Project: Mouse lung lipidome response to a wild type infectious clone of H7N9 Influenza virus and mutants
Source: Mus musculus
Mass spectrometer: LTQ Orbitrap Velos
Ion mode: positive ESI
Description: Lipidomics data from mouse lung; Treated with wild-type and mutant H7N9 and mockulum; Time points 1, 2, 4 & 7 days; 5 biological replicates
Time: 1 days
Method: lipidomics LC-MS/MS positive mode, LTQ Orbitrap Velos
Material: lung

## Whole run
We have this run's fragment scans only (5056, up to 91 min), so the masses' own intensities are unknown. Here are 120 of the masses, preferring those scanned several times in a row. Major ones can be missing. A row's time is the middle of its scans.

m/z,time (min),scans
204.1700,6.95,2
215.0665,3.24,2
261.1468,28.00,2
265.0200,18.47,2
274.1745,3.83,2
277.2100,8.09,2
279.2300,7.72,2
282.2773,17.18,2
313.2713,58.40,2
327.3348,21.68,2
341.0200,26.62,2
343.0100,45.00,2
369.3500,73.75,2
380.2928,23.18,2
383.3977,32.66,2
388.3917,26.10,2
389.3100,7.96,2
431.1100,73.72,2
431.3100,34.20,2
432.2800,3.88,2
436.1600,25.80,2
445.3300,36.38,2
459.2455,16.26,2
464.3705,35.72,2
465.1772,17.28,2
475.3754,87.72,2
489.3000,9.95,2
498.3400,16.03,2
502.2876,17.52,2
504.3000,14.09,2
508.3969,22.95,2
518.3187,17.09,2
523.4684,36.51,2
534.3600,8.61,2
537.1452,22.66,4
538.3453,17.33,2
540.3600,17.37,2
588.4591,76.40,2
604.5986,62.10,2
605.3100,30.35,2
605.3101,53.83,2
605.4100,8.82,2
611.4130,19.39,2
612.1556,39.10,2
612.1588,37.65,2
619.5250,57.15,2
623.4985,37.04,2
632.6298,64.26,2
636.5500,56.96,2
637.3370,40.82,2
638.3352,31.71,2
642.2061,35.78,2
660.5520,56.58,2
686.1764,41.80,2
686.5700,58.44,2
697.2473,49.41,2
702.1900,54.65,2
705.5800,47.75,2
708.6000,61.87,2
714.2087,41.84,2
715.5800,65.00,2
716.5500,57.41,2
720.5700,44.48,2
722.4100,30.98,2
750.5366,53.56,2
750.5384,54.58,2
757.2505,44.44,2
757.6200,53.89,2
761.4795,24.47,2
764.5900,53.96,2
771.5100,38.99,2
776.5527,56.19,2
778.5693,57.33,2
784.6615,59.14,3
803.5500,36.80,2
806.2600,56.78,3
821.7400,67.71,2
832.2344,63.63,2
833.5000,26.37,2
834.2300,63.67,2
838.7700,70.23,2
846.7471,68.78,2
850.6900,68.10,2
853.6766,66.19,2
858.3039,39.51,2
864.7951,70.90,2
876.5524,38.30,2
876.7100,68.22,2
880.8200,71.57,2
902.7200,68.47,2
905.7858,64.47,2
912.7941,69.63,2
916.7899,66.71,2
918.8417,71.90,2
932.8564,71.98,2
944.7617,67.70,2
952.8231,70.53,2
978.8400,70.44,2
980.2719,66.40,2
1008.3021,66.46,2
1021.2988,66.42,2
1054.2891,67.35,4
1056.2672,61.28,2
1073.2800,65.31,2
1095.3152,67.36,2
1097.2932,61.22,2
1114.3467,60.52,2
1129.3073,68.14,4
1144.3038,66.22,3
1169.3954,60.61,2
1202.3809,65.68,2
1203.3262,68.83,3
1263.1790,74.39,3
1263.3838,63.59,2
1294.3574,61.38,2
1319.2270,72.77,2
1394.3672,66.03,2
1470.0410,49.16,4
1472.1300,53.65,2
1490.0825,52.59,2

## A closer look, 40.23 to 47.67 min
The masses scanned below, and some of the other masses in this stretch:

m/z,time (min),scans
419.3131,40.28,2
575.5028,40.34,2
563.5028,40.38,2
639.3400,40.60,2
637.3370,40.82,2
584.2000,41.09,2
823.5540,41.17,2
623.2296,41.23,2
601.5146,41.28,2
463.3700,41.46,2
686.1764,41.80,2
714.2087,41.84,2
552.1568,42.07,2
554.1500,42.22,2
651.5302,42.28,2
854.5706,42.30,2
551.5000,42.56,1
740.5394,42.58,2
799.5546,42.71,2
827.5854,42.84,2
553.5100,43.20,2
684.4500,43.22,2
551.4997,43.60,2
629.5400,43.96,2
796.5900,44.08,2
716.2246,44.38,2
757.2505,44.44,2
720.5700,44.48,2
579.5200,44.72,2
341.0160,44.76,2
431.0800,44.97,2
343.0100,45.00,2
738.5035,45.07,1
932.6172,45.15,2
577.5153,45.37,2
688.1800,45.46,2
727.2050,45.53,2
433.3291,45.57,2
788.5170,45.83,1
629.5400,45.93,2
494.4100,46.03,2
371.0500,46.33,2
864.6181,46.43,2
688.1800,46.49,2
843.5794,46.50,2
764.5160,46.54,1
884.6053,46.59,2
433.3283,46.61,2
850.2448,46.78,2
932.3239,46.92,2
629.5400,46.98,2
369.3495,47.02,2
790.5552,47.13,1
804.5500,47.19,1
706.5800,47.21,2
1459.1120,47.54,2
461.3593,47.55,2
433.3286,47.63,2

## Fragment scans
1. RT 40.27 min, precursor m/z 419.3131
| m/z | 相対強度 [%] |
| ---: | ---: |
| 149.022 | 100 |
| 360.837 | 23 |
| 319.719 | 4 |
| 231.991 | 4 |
Ion C26H43O4+, likely [M+H]+ of C26H42O4; structure open.
Candidates for C26H42O4 [M+H]+, with the chance of each:
  Diisononyl phthalate, CC(C)CCCCCCOC(=O)c1ccccc1C(=O)OCCCCCCC(C)C 0.29
  Octyl decyl phthalate, CCCCCCCCCCOC(=O)c1ccccc1C(=O)OCCCCCCCC 0.05
  Dinonyl phthalate, CCCCCCCCCOC(=O)c1ccccc1C(=O)OCCCCCCCCC 0.03
  something else 0.63
Peaks:
  149.022 = C8H5O3+

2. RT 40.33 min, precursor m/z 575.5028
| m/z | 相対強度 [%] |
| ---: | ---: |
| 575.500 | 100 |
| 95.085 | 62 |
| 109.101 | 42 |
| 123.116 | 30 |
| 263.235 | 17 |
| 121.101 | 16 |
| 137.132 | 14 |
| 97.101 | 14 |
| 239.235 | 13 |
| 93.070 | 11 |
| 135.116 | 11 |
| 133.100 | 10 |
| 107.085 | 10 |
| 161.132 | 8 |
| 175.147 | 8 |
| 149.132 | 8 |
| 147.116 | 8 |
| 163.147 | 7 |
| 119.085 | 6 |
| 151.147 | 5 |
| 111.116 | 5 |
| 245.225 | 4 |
Ion C37H67O4+, likely [M+H-H2O]+ of C37H68O5; structure open.
Peaks:
  575.500 = C37H67O4+ precursor
  263.235 = C18H31O+
  245.225 = C18H29+
  239.235 = C16H31O+
  175.147 = C13H19+
  163.147 = C12H19+
  161.132 = C12H17+
  151.147 = C11H19+
  149.132 = C11H17+
  147.116 = C11H15+
  137.132 = C10H17+
  135.116 = C10H15+
  133.100 = C10H13+
  123.116 = C9H15+
  121.101 = C9H13+
  119.085 = C9H11+
  111.116 = C8H15+
  109.101 = C8H13+
  107.085 = C8H11+
  97.101 = C7H13+
  95.085 = C7H11+
  93.070 = C7H9+

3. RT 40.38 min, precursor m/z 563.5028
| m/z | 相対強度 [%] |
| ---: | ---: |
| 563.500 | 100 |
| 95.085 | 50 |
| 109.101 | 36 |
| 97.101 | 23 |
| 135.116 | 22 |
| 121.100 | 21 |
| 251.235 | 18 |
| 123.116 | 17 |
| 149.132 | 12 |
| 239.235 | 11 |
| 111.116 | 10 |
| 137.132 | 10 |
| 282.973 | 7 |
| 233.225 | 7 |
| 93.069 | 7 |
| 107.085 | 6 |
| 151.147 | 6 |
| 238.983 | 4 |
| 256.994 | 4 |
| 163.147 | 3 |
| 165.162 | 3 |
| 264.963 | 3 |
Tentative composition C36H67O4+.
Peaks:
  563.500 = C36H67O4+ precursor
  251.235 = C17H31O+
  239.235 = C16H31O+
  233.225 = C17H29+
  165.162 = C12H21+
  163.147 = C12H19+
  151.147 = C11H19+
  149.132 = C11H17+
  137.132 = C10H17+
  135.116 = C10H15+
  123.116 = C9H15+
  121.100 = C9H13+
  111.116 = C8H15+
  109.101 = C8H13+
  107.085 = C8H11+
  97.101 = C7H13+
  95.085 = C7H11+
  93.069 = C7H9+

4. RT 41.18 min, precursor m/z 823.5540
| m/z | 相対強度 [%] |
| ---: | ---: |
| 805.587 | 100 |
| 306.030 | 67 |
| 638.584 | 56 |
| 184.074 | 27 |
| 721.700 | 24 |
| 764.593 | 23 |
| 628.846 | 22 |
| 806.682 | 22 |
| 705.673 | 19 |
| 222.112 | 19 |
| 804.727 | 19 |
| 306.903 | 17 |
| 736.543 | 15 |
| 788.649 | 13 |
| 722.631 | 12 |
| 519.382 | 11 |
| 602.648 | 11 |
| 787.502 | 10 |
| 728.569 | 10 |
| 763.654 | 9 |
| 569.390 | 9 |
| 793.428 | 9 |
Tentative composition C45H80N2O9P+.

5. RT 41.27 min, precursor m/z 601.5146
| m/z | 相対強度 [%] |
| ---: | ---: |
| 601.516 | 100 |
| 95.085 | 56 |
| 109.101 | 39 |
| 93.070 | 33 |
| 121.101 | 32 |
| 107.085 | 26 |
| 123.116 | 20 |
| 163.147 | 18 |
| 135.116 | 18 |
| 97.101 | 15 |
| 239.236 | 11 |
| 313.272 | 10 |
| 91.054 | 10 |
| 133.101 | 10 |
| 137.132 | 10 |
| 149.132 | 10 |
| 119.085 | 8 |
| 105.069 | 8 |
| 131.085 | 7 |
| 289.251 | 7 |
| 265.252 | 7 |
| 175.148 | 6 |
Ion C39H69O4+, likely [M+H-H2O]+ of C39H70O5; structure open.
Peaks:
  601.516 = C39H69O4+ precursor
  313.272 = C19H37O3+
  289.251 = C20H33O+
  265.252 = C18H33O+
  239.236 = C16H31O+
  175.148 = C13H19+
  163.147 = C12H19+
  149.132 = C11H17+
  137.132 = C10H17+
  135.116 = C10H15+
  133.101 = C10H13+
  131.085 = C10H11+
  123.116 = C9H15+
  121.101 = C9H13+
  119.085 = C9H11+
  109.101 = C8H13+
  107.085 = C8H11+
  105.069 = C8H9+
  97.101 = C7H13+
  95.085 = C7H11+
  93.070 = C7H9+
  91.054 = C7H7+

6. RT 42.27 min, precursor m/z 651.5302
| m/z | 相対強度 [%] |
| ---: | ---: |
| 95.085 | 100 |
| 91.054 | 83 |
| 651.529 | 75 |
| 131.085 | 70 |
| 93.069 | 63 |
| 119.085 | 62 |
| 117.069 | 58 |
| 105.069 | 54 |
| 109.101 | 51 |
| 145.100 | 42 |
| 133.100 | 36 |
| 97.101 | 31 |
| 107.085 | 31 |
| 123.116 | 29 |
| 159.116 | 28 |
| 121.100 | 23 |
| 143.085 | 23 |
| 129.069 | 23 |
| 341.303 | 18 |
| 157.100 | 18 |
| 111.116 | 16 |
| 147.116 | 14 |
Ion C43H71O4+, likely [M+H-H2O]+ of C43H72O5; structure open. Likely class: Glycerolipids.
Peaks:
  651.529 = C43H71O4+ precursor
  341.303 = C21H41O3+
  159.116 = C12H15+
  157.100 = C12H13+
  147.116 = C11H15+
  145.100 = C11H13+
  143.085 = C11H11+
  133.100 = C10H13+
  131.085 = C10H11+
  129.069 = C10H9+
  123.116 = C9H15+
  121.100 = C9H13+
  119.085 = C9H11+
  117.069 = C9H9+
  111.116 = C8H15+
  109.101 = C8H13+
  107.085 = C8H11+
  105.069 = C8H9+
  97.101 = C7H13+
  95.085 = C7H11+
  93.069 = C7H9+
  91.054 = C7H7+

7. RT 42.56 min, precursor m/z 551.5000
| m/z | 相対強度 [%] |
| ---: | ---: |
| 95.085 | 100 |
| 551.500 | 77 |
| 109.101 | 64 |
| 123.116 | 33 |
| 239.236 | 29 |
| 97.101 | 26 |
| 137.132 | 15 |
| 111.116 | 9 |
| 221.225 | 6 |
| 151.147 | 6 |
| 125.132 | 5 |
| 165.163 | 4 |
Composition C35H67O4+; not identified further.
Peaks:
  551.500 = C35H67O4+ precursor
  239.236 = C16H31O+
  221.225 = C16H29+
  165.163 = C12H21+
  151.147 = C11H19+
  137.132 = C10H17+
  125.132 = C9H17+
  123.116 = C9H15+
  111.116 = C8H15+
  109.101 = C8H13+
  97.101 = C7H13+
  95.085 = C7H11+

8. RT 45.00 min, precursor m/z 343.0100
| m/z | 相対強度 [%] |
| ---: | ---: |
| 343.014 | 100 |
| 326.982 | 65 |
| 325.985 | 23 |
Likely inorganic or metal-containing ion. This scan alone may not settle the call.

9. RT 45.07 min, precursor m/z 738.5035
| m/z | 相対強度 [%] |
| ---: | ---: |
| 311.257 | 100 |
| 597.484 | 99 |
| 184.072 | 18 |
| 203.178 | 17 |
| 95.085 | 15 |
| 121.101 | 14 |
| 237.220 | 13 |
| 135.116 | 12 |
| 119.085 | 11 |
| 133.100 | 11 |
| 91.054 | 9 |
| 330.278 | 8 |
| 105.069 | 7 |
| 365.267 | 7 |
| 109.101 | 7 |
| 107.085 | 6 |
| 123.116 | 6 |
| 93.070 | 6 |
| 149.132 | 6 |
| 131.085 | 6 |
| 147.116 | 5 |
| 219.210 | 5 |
Composition C41H73NO8P+; not identified further.
Peaks:
  597.484 = C39H65O4+ loss of C2H8NO4P
  365.267 = C22H37O4+
  330.278 = C22H36NO+
  311.257 = C19H35O3+
  237.220 = C16H29O+
  219.210 = C16H27+
  203.178 = C15H23+
  184.072 = C5H15NO4P+
  149.132 = C11H17+
  147.116 = C11H15+
  135.116 = C10H15+
  133.100 = C10H13+
  131.085 = C10H11+
  123.116 = C9H15+
  121.101 = C9H13+
  119.085 = C9H11+
  109.101 = C8H13+
  107.085 = C8H11+
  105.069 = C8H9+
  95.085 = C7H11+
  93.070 = C7H9+
  91.054 = C7H7+

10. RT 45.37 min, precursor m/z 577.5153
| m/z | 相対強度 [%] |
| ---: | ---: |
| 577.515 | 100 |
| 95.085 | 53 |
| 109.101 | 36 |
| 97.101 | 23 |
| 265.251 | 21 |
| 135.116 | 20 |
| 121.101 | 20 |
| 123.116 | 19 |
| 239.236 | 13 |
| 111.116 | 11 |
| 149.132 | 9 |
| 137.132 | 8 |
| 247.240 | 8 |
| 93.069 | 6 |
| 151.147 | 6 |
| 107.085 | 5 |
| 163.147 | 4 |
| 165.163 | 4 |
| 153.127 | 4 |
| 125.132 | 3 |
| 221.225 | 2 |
Composition C37H69O4+; not identified further. Likely class: Glycerolipids.
Peaks:
  577.515 = C37H69O4+ precursor
  265.251 = C18H33O+
  247.240 = C18H31+
  239.236 = C16H31O+
  221.225 = C16H29+
  165.163 = C12H21+
  163.147 = C12H19+
  153.127 = C10H17O+
  151.147 = C11H19+
  149.132 = C11H17+
  137.132 = C10H17+
  135.116 = C10H15+
  125.132 = C9H17+
  123.116 = C9H15+
  121.101 = C9H13+
  111.116 = C8H15+
  109.101 = C8H13+
  107.085 = C8H11+
  97.101 = C7H13+
  95.085 = C7H11+
  93.069 = C7H9+

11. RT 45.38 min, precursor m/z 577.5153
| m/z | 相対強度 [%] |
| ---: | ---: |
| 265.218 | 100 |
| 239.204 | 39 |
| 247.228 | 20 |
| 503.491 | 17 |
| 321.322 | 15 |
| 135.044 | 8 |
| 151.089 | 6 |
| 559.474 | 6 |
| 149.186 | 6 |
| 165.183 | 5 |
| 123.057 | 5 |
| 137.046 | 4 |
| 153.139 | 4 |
Composition C37H69O4+; not identified further. This scan alone may not settle the call.

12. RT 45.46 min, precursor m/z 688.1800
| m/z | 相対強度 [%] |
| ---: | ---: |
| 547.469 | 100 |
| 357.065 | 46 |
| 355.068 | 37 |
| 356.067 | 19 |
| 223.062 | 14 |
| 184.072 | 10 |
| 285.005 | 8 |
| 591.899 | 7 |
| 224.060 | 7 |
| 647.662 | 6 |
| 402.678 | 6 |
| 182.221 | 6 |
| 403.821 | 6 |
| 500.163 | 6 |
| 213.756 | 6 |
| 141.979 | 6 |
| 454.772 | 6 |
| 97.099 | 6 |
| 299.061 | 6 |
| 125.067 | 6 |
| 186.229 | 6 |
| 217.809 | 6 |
Likely siloxane background ion. This scan alone may not settle the call.

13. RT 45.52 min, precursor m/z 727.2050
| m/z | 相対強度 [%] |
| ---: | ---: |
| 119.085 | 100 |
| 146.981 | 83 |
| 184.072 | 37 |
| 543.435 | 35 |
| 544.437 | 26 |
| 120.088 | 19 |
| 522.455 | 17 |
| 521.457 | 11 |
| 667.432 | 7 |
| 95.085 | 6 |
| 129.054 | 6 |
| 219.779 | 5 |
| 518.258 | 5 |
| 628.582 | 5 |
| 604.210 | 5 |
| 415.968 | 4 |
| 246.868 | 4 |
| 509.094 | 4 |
Low-mass fragments fit 129.054 C6H9O3+, 119.085 C9H11+, 95.085 C7H11+.

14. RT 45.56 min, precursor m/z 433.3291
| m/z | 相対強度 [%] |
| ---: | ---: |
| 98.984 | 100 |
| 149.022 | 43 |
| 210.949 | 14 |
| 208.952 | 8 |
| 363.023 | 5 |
Tentative composition C27H45O4+. Much of the strong signal is not assigned to this ion.

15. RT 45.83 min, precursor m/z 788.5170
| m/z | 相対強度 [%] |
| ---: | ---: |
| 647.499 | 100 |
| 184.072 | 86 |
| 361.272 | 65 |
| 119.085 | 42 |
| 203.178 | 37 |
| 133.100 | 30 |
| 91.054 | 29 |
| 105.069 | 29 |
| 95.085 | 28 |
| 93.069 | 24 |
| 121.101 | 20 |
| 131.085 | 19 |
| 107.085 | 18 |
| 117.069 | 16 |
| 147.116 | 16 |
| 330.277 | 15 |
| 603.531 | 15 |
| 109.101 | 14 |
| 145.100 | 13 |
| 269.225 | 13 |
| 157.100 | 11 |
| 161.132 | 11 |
Composition C45H75NO8P+; not identified further.
Peaks:
  647.499 = C43H67O4+ loss of C2H8NO4P
  603.531 = C39H71O4+ loss of C6H4NO4P
  361.272 = C23H37O3+
  330.277 = C22H36NO+
  269.225 = C20H29+
  203.178 = C15H23+
  184.072 = C5H15NO4P+
  161.132 = C12H17+
  157.100 = C12H13+
  147.116 = C11H15+
  145.100 = C11H13+
  133.100 = C10H13+
  131.085 = C10H11+
  121.101 = C9H13+
  119.085 = C9H11+
  117.069 = C9H9+
  109.101 = C8H13+
  107.085 = C8H11+
  105.069 = C8H9+
  95.085 = C7H11+
  93.069 = C7H9+
  91.054 = C7H7+

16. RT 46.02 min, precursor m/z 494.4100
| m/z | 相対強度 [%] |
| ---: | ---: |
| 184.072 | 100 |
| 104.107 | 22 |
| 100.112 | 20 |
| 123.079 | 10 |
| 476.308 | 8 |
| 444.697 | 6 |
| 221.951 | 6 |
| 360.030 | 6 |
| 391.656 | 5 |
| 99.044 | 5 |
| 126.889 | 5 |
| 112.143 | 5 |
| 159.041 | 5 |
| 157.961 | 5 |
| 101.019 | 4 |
Low-mass fragments fit 104.107 C5H14NO+, 100.112 C6H14N+. Commonly read as 104.107 (choline), though other structures fit.

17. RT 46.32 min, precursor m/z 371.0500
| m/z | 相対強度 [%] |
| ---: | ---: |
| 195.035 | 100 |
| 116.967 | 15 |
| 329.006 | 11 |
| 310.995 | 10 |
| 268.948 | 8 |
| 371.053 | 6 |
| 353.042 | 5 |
Tentative formulas, best first: C15H16FN2O4S2+ 0.36.

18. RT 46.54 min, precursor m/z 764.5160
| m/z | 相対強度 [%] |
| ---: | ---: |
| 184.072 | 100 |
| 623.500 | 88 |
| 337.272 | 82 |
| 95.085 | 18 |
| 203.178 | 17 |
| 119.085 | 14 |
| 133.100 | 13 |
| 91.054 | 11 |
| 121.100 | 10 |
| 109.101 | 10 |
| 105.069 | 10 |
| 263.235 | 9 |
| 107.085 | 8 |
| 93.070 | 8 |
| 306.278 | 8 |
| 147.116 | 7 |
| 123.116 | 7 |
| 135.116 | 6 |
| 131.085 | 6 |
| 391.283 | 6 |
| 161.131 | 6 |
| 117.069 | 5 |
Composition C43H75NO8P+; not identified further. Likely class: Glycerophospholipids.
Peaks:
  623.500 = C41H67O4+ loss of C2H8NO4P
  391.283 = C24H39O4+
  337.272 = C21H37O3+
  306.278 = C20H36NO+
  263.235 = C18H31O+
  203.178 = C15H23+
  184.072 = C5H15NO4P+
  161.131 = C12H17+
  147.116 = C11H15+
  135.116 = C10H15+
  133.100 = C10H13+
  131.085 = C10H11+
  123.116 = C9H15+
  121.100 = C9H13+
  119.085 = C9H11+
  117.069 = C9H9+
  109.101 = C8H13+
  107.085 = C8H11+
  105.069 = C8H9+
  95.085 = C7H11+
  93.070 = C7H9+
  91.054 = C7H7+

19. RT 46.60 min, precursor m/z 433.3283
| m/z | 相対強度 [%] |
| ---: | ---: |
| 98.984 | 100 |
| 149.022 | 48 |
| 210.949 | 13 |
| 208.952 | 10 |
Tentative composition C27H45O4+. Much of the strong signal is not assigned to this ion.

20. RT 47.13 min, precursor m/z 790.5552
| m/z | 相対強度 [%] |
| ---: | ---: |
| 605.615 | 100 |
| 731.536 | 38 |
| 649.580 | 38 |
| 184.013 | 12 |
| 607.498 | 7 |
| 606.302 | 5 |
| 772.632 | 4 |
Tentative composition C42H81NO10P+. Another ion of the same compound would help confirm this.

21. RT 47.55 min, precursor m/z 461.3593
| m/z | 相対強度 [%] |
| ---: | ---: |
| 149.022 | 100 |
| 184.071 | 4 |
Ion C29H49O4+, likely [M+H]+ of C29H48O4; structure open. Likely class: Benzene and substituted derivatives.
Candidates for C29H48O4 [M+H]+, with the chance of each:
  1-O-decyl 2-O-undecyl benzene-1,2-dicarboxylate, CCCCCCCCCCCOC(=O)c1ccccc1C(=O)OCCCCCCCCCC 0.14
  2-henicosoxycarbonylbenzoic acid, CCCCCCCCCCCCCCCCCCCCCOC(=O)c1ccccc1C(=O)O 0.11
  2-O-heptan-2-yl 1-O-tetradecyl benzene-1,2-dicarboxylate, CCCCCCCCCCCCCCOC(=O)c1ccccc1C(=O)OC(C)CCCCC 0.03
  1-O-octyl 2-O-tridecyl benzene-1,2-dicarboxylate, CCCCCCCCCCCCCOC(=O)c1ccccc1C(=O)OCCCCCCCC 0.03
  something else 0.69
Peaks:
  149.022 = C8H5O3+

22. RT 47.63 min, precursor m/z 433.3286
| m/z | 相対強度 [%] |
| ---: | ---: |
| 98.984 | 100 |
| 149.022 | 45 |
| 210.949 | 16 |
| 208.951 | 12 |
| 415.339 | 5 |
Tentative composition C27H45O4+. Much of the strong signal is not assigned to this ion.

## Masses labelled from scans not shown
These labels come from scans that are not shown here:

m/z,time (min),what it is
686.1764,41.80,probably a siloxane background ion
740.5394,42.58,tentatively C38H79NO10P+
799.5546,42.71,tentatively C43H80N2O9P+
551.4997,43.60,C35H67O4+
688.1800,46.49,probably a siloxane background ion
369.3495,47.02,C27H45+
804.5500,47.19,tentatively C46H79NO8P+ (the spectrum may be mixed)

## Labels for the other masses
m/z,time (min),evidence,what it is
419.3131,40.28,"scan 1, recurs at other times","probably C26H42O4 [M+H]+ (perhaps background, or a peak's tail)"
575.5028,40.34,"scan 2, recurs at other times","probably C37H68O5 [M+H-H2O]+ (perhaps background, or a peak's tail)"
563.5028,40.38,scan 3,tentatively C36H67O4+
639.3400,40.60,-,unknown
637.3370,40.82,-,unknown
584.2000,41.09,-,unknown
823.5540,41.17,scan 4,tentatively C45H80N2O9P+
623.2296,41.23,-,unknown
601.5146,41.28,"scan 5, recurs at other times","probably C39H70O5 [M+H-H2O]+ (perhaps background, or a peak's tail)"
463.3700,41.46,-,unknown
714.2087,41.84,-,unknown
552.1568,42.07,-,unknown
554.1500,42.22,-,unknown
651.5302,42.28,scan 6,probably C43H72O5 [M+H-H2O]+
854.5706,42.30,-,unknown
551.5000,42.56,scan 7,C35H67O4+
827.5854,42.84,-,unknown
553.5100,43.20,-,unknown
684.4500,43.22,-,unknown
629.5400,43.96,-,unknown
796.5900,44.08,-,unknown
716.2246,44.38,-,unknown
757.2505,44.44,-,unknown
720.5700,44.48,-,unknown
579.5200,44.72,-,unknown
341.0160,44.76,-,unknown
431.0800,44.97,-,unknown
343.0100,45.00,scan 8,probably an inorganic or metal-containing ion
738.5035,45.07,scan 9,C41H73NO8P+
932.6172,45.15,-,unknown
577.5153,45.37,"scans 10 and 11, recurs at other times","C37H69O4+ (perhaps background, or a peak's tail)"
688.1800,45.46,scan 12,probably a siloxane background ion
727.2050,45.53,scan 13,unknown
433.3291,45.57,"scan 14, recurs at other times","tentatively C27H45O4+ (the spectrum may be mixed) (perhaps background, or a peak's tail)"
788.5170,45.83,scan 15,C45H75NO8P+
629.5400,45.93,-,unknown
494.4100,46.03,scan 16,unknown
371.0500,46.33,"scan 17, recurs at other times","unknown (perhaps background, or a peak's tail)"
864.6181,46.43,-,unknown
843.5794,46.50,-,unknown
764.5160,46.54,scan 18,C43H75NO8P+
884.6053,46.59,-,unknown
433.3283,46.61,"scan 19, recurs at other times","tentatively C27H45O4+ (the spectrum may be mixed) (perhaps background, or a peak's tail)"
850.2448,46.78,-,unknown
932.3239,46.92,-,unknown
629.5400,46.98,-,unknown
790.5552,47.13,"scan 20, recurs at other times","tentatively C42H81NO10P+ (perhaps background, or a peak's tail)"
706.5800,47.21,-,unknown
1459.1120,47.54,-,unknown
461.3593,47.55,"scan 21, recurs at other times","probably C29H48O4 [M+H]+ (perhaps background, or a peak's tail)"
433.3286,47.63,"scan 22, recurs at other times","tentatively C27H45O4+ (the spectrum may be mixed) (perhaps background, or a peak's tail)"